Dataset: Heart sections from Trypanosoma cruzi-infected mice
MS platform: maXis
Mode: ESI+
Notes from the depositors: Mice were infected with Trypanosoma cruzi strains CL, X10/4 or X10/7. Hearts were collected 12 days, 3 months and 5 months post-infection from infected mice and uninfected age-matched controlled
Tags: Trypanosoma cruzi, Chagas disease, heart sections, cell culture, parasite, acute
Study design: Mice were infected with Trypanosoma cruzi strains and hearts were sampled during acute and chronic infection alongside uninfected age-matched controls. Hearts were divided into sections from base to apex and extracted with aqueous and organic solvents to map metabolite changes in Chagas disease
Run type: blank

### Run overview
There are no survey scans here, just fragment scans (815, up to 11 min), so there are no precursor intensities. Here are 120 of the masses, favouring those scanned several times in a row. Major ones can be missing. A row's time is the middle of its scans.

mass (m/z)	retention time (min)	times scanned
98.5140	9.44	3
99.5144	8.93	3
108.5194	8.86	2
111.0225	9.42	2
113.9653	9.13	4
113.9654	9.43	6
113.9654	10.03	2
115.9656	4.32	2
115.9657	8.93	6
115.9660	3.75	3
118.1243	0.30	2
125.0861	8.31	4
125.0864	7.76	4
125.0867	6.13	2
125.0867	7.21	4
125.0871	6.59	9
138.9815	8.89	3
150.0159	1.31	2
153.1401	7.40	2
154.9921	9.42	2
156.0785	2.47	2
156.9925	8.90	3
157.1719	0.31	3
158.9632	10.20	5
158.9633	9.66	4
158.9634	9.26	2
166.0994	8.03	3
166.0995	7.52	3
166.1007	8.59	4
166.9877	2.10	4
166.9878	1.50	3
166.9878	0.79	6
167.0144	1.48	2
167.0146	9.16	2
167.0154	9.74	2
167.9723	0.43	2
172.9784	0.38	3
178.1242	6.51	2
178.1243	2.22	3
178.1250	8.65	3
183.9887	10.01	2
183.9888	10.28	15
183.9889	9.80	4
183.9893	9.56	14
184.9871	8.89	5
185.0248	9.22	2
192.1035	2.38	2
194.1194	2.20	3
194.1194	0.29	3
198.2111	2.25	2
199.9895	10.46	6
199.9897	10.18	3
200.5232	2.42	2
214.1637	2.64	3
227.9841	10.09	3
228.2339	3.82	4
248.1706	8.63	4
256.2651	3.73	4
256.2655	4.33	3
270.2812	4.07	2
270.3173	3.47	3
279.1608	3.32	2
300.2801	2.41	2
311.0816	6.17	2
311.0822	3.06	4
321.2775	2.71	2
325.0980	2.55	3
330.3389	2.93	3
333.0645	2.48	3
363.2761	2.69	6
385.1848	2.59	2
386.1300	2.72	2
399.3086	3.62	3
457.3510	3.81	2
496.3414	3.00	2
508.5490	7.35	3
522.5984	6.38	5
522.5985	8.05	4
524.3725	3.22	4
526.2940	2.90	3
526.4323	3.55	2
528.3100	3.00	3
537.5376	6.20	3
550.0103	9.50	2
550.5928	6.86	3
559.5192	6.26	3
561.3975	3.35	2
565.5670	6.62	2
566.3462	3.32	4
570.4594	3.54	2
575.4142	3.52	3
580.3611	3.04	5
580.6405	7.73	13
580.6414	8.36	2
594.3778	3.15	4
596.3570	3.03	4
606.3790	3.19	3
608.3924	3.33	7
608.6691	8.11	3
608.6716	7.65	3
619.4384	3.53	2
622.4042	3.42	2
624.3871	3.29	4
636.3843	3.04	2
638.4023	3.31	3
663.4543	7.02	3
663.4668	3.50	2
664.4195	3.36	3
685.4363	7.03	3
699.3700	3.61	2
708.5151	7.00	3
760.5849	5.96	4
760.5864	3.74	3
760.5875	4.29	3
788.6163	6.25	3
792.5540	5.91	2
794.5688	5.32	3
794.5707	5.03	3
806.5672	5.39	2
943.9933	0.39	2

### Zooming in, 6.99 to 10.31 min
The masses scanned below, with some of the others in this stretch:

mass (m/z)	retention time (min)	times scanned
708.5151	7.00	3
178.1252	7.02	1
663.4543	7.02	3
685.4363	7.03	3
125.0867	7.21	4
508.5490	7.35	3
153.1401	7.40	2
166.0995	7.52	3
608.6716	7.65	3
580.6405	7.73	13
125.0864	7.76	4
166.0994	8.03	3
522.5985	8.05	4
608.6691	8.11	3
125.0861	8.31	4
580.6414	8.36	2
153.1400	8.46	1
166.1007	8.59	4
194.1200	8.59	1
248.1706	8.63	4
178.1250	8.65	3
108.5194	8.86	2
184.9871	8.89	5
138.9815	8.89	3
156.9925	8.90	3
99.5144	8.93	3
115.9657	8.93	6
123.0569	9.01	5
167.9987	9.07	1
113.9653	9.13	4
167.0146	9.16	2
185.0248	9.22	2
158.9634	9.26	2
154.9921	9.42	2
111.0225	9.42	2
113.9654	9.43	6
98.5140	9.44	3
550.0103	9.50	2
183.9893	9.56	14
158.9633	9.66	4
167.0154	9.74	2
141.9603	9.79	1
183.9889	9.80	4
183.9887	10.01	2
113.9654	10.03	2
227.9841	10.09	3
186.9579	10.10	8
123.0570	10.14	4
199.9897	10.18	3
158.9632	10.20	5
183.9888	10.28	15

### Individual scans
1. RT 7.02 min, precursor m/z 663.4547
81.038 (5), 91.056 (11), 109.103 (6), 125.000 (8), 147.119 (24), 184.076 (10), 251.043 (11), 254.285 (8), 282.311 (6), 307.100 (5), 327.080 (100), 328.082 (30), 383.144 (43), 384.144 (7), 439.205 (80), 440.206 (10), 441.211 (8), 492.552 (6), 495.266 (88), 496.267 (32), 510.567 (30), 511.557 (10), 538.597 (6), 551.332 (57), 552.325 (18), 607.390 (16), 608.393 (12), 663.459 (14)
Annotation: Tentative: Tris(2,4-di-tert-butylphenyl)phosphate (C42H63O4P, [M+H]+), CC(C)(C)c1ccc(OP(=O)(Oc2ccc(C(C)(C)C)cc2C(C)(C)C)Oc2ccc(C(C)(C)C)cc2C(C)(C)C)c(C(C)(C)C)c1, or a close isomer. Compound class: Organic acids and derivatives > Organic phosphoric acids and derivatives.
Peak assignments:
- 383.144: C22H24O4P+
- 439.205: C26H32O4P+
- 495.266: C30H40O4P+
- 551.332: C34H48O4P+
- 607.390: C38H56O4P+ (loss of C4H8)
- 663.459: C42H64O4P+ (precursor)

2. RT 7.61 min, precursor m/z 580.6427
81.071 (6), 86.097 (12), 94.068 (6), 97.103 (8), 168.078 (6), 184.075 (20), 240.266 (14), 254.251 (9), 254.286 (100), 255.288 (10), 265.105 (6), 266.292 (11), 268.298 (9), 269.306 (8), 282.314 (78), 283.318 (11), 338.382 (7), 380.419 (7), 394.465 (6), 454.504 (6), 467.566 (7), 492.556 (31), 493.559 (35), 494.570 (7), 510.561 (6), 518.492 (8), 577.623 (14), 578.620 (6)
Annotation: The ion is C39H82NO+.
Peak assignments:
- 81.071: C6H9+
- 86.097: C5H12N+
- 97.103: C7H13+
- 254.286: C17H36N+
- 268.298: C18H38N+
- 282.314: C19H40N+
- 338.382: C23H48N+
- 454.504: C30H64NO+
- 492.556: C34H70N+ (loss of C5H12O)
- 494.570: C34H72N+ (loss of C5H10O)
- 510.561: C34H72NO+ (loss of C5H10)

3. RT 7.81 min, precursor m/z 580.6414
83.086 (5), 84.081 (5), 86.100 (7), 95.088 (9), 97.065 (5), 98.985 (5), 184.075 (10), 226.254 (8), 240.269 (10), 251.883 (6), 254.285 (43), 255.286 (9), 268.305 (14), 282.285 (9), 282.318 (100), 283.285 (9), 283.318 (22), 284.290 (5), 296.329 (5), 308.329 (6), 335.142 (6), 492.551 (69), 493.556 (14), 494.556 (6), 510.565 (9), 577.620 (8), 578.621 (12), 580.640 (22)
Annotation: The ion is C39H82NO+. Class: Organonitrogen compounds.
Peak assignments:
- 83.086: C6H11+
- 84.081: C5H10N+
- 226.254: C15H32N+
- 240.269: C16H34N+
- 254.285: C17H36N+
- 282.318: C19H40N+
- 296.329: C20H42N+
- 308.329: C21H42N+
- 492.551: C34H70N+ (loss of C5H12O)
- 510.565: C34H72NO+ (loss of C5H10)
- 580.640: C39H82NO+ (precursor)

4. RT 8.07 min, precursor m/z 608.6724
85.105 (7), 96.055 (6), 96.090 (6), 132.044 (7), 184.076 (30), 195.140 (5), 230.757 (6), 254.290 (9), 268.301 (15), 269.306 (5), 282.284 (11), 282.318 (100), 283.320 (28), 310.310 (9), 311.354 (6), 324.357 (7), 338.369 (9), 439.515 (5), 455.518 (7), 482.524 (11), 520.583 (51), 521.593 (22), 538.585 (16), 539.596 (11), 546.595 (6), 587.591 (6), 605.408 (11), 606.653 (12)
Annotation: The ion is C41H86NO+.
Peak assignments:
- 268.301: C18H38N+
- 282.318: C19H40N+
- 482.524: C32H68NO+
- 520.583: C36H74N+ (loss of C5H12O)
- 546.595: C38H76N+

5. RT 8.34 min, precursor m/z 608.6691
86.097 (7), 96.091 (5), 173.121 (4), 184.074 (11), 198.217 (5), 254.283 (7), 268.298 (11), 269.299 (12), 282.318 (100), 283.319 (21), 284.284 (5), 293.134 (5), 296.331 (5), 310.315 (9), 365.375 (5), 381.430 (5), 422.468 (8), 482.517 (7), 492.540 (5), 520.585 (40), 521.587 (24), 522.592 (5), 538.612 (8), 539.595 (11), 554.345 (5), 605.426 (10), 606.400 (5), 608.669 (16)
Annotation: The ion is C41H86NO+.
Peak assignments:
- 86.097: C5H12N+
- 254.283: C17H36N+
- 268.298: C18H38N+
- 282.318: C19H40N+
- 296.331: C20H42N+
- 422.468: C29H60N+
- 520.585: C36H74N+ (loss of C5H12O)
- 608.669: C41H86NO+ (precursor)

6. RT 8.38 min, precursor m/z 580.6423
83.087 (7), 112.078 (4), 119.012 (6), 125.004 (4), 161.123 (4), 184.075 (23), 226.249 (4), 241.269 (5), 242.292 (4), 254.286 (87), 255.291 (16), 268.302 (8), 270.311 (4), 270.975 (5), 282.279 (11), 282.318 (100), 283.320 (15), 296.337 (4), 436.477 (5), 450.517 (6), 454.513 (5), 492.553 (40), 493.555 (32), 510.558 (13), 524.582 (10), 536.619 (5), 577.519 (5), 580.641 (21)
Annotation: The ion is C39H82NO+. Class: Organonitrogen compounds.
Peak assignments:
- 83.087: C6H11+
- 254.286: C17H36N+
- 268.302: C18H38N+
- 282.318: C19H40N+
- 492.553: C34H70N+ (loss of C5H12O)
- 510.558: C34H72NO+ (loss of C5H10)
- 524.582: C35H74NO+ (loss of C4H8)
- 536.619: C37H78N+ (loss of C2H4O)
- 580.641: C39H82NO+ (precursor)

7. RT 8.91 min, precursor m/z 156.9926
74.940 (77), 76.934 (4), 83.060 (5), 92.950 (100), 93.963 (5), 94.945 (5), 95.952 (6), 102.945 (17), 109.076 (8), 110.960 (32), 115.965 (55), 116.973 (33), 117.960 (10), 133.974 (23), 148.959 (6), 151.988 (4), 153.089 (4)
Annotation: Reads as inorganic or metal-containing ion.

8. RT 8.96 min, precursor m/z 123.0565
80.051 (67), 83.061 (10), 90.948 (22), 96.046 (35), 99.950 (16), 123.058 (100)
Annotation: Neutral losses: HCN to 96.046, HNCO to 80.051. By mass alone: 80.051 C5H6N+.

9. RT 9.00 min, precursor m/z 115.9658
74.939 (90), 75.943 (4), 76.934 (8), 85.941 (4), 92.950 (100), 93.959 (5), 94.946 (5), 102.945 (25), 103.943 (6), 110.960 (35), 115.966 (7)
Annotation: Reads as inorganic or metal-containing ion.

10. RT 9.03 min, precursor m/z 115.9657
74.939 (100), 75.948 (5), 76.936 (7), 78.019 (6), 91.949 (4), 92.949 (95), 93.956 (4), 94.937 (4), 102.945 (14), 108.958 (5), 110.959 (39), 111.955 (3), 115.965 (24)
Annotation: Reads as inorganic or metal-containing ion.

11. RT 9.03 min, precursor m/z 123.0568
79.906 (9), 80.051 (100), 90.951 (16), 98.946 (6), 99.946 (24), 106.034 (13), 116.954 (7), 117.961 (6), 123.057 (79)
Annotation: Likely Nicotinamide, NC(=O)c1cccnc1 (C6H6N2O, [M+H]+). Class: Pyridines and derivatives. A better scan would help confirm this.
Ranked candidates for C6H6N2O [M+H]+:
- Nicotinamide, NC(=O)c1cccnc1 (0.79)
- something else (0.21)
Peak assignments:
- 80.051: C5H6N+ (loss of HNCO)
- 123.057: C6H7N2O+ (precursor)

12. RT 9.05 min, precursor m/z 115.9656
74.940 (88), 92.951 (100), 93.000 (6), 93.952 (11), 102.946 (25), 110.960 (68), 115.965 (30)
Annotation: Reads as inorganic or metal-containing ion.

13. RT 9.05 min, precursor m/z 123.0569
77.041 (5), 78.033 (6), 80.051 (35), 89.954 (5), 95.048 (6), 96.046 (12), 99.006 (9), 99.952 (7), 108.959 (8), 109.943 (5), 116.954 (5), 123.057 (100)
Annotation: Likely Nicotinamide, NC(=O)c1cccnc1 (C6H6N2O, [M+H]+). Class: Pyridines and derivatives. A better scan would help confirm this.
Ranked candidates for C6H6N2O [M+H]+:
- Nicotinamide, NC(=O)c1cccnc1 (0.86)
- something else (0.14)
Peak assignments:
- 78.033: C5H4N+ (loss of CH3NO)
- 80.051: C5H6N+ (loss of HNCO)
- 96.046: C5H6NO+ (loss of HCN)
- 123.057: C6H7N2O+ (precursor)

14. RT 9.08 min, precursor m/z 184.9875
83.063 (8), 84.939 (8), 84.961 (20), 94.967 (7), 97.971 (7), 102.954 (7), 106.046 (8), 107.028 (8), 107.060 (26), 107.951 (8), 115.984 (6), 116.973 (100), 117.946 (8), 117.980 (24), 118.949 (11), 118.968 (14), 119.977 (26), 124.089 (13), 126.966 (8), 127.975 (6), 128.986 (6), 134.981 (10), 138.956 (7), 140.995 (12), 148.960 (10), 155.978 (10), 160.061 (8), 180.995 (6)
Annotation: Reads as inorganic or metal-containing ion. A better scan would help confirm this.

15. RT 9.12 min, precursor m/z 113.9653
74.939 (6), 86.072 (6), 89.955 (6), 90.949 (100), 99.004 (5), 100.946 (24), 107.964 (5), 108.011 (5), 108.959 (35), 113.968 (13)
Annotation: Reads as iron adduct ion (FeC2H4NO+).

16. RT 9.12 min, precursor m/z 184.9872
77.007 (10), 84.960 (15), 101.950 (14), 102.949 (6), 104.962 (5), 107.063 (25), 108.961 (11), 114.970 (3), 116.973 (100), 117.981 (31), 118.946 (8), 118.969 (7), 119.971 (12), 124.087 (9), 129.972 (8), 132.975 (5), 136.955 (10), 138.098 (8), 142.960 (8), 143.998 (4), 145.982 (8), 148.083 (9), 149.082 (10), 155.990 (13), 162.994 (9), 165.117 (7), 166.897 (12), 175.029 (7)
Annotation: Reads as inorganic or metal-containing ion. A better scan would help confirm this.

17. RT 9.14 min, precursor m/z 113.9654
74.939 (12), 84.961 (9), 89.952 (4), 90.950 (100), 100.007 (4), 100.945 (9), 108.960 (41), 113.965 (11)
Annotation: Reads as iron adduct ion (FeC2H4NO+). A better scan would help confirm this.

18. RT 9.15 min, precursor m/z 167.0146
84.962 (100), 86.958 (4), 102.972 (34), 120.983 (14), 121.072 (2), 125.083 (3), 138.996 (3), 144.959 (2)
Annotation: Reads as inorganic or metal-containing ion.

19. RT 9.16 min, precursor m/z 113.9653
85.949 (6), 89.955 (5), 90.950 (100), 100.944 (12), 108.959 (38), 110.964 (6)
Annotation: Reads as iron adduct ion (FeC2H4NO+). A better scan would help confirm this.

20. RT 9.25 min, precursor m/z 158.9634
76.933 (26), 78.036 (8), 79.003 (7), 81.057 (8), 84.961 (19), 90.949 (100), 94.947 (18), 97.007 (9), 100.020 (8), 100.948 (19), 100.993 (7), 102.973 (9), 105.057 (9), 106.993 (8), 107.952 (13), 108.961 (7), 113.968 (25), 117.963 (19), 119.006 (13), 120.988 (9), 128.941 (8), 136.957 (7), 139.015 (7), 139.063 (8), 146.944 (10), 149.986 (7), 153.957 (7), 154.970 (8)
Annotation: Reads as salt cluster ion. A better scan would help confirm this.

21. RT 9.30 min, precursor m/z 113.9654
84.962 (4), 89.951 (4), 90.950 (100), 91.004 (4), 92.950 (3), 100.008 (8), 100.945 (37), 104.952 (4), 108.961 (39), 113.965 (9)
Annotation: Reads as iron adduct ion (FeC2H4NO+).

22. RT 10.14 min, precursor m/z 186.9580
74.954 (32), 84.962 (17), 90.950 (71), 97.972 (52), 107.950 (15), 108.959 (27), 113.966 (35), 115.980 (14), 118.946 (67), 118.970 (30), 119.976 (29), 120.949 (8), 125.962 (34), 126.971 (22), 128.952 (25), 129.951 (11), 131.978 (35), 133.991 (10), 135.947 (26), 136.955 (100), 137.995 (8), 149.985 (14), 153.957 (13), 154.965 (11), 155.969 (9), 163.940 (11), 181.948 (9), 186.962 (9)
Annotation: Reads as inorganic or metal-containing ion.

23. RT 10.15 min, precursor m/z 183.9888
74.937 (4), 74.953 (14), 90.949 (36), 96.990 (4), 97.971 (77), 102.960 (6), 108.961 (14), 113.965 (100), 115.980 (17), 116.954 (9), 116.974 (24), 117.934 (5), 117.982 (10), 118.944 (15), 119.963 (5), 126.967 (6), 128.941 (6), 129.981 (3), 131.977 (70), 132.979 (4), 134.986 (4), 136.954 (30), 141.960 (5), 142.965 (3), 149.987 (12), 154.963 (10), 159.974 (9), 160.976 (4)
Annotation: Reads as inorganic or metal-containing ion.

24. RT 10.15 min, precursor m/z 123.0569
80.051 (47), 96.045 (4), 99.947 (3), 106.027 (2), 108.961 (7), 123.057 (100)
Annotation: Neutral losses: HNCO to 80.051. By mass alone: 80.051 C5H6N+.

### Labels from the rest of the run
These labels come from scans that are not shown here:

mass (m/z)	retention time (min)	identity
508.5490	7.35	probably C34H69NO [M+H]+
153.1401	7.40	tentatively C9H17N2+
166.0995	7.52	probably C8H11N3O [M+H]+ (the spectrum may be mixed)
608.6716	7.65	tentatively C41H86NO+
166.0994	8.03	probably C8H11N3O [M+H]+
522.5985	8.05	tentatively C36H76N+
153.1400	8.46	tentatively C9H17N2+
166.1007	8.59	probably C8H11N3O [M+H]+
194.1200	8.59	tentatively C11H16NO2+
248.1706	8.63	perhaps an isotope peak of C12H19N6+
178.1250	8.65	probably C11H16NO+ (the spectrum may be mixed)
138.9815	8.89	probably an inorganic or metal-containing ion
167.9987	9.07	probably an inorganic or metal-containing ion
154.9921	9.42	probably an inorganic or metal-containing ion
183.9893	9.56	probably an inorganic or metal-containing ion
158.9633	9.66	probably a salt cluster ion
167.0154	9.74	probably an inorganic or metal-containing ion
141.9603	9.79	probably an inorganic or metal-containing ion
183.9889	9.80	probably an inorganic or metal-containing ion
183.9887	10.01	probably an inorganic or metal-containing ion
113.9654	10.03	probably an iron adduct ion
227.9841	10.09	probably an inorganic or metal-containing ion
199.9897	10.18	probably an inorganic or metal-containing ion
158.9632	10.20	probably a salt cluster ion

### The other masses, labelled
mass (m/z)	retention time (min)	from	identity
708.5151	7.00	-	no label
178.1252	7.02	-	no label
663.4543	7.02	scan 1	tentatively Tris(2,4-di-tert-butylphenyl)phosphate or an isomer, C42H63O4P [M+H]+, usually a lab contaminant
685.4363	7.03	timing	probably [M+Na]+ of the molecule that gives 663.4543 (tentatively Tris(2,4-di-tert-butylphenyl)phosphate or an isomer), usually a lab contaminant
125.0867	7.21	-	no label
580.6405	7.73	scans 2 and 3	C39H82NO+
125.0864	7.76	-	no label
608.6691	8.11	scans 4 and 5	C41H86NO+
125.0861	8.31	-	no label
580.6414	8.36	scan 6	C39H82NO+
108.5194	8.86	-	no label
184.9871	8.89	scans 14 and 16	probably an inorganic or metal-containing ion
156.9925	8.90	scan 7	probably an inorganic or metal-containing ion
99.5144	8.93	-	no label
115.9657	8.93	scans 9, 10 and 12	probably an inorganic or metal-containing ion
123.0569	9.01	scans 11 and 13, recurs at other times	likely Nicotinamide, C6H6N2O [M+H]+ (perhaps background, or a peak's tail)
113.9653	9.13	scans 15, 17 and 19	probably an iron adduct ion
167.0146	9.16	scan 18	probably an inorganic or metal-containing ion
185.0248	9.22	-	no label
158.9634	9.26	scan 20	probably a salt cluster ion
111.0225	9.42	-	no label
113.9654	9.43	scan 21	probably an iron adduct ion
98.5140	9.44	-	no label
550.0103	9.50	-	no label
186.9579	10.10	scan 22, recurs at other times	probably an inorganic or metal-containing ion (perhaps background, or a peak's tail)
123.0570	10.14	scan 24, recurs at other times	no label (perhaps background, or a peak's tail)
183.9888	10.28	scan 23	probably an inorganic or metal-containing ion

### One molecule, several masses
- At 7.02 min, 2 masses probably come from one molecule, tentatively Tris(2,4-di-tert-butylphenyl)phosphate or an isomer (C42H63O4P), usually a lab contaminant: 663.4543 [M+H]+ and 685.4363 [M+Na]+.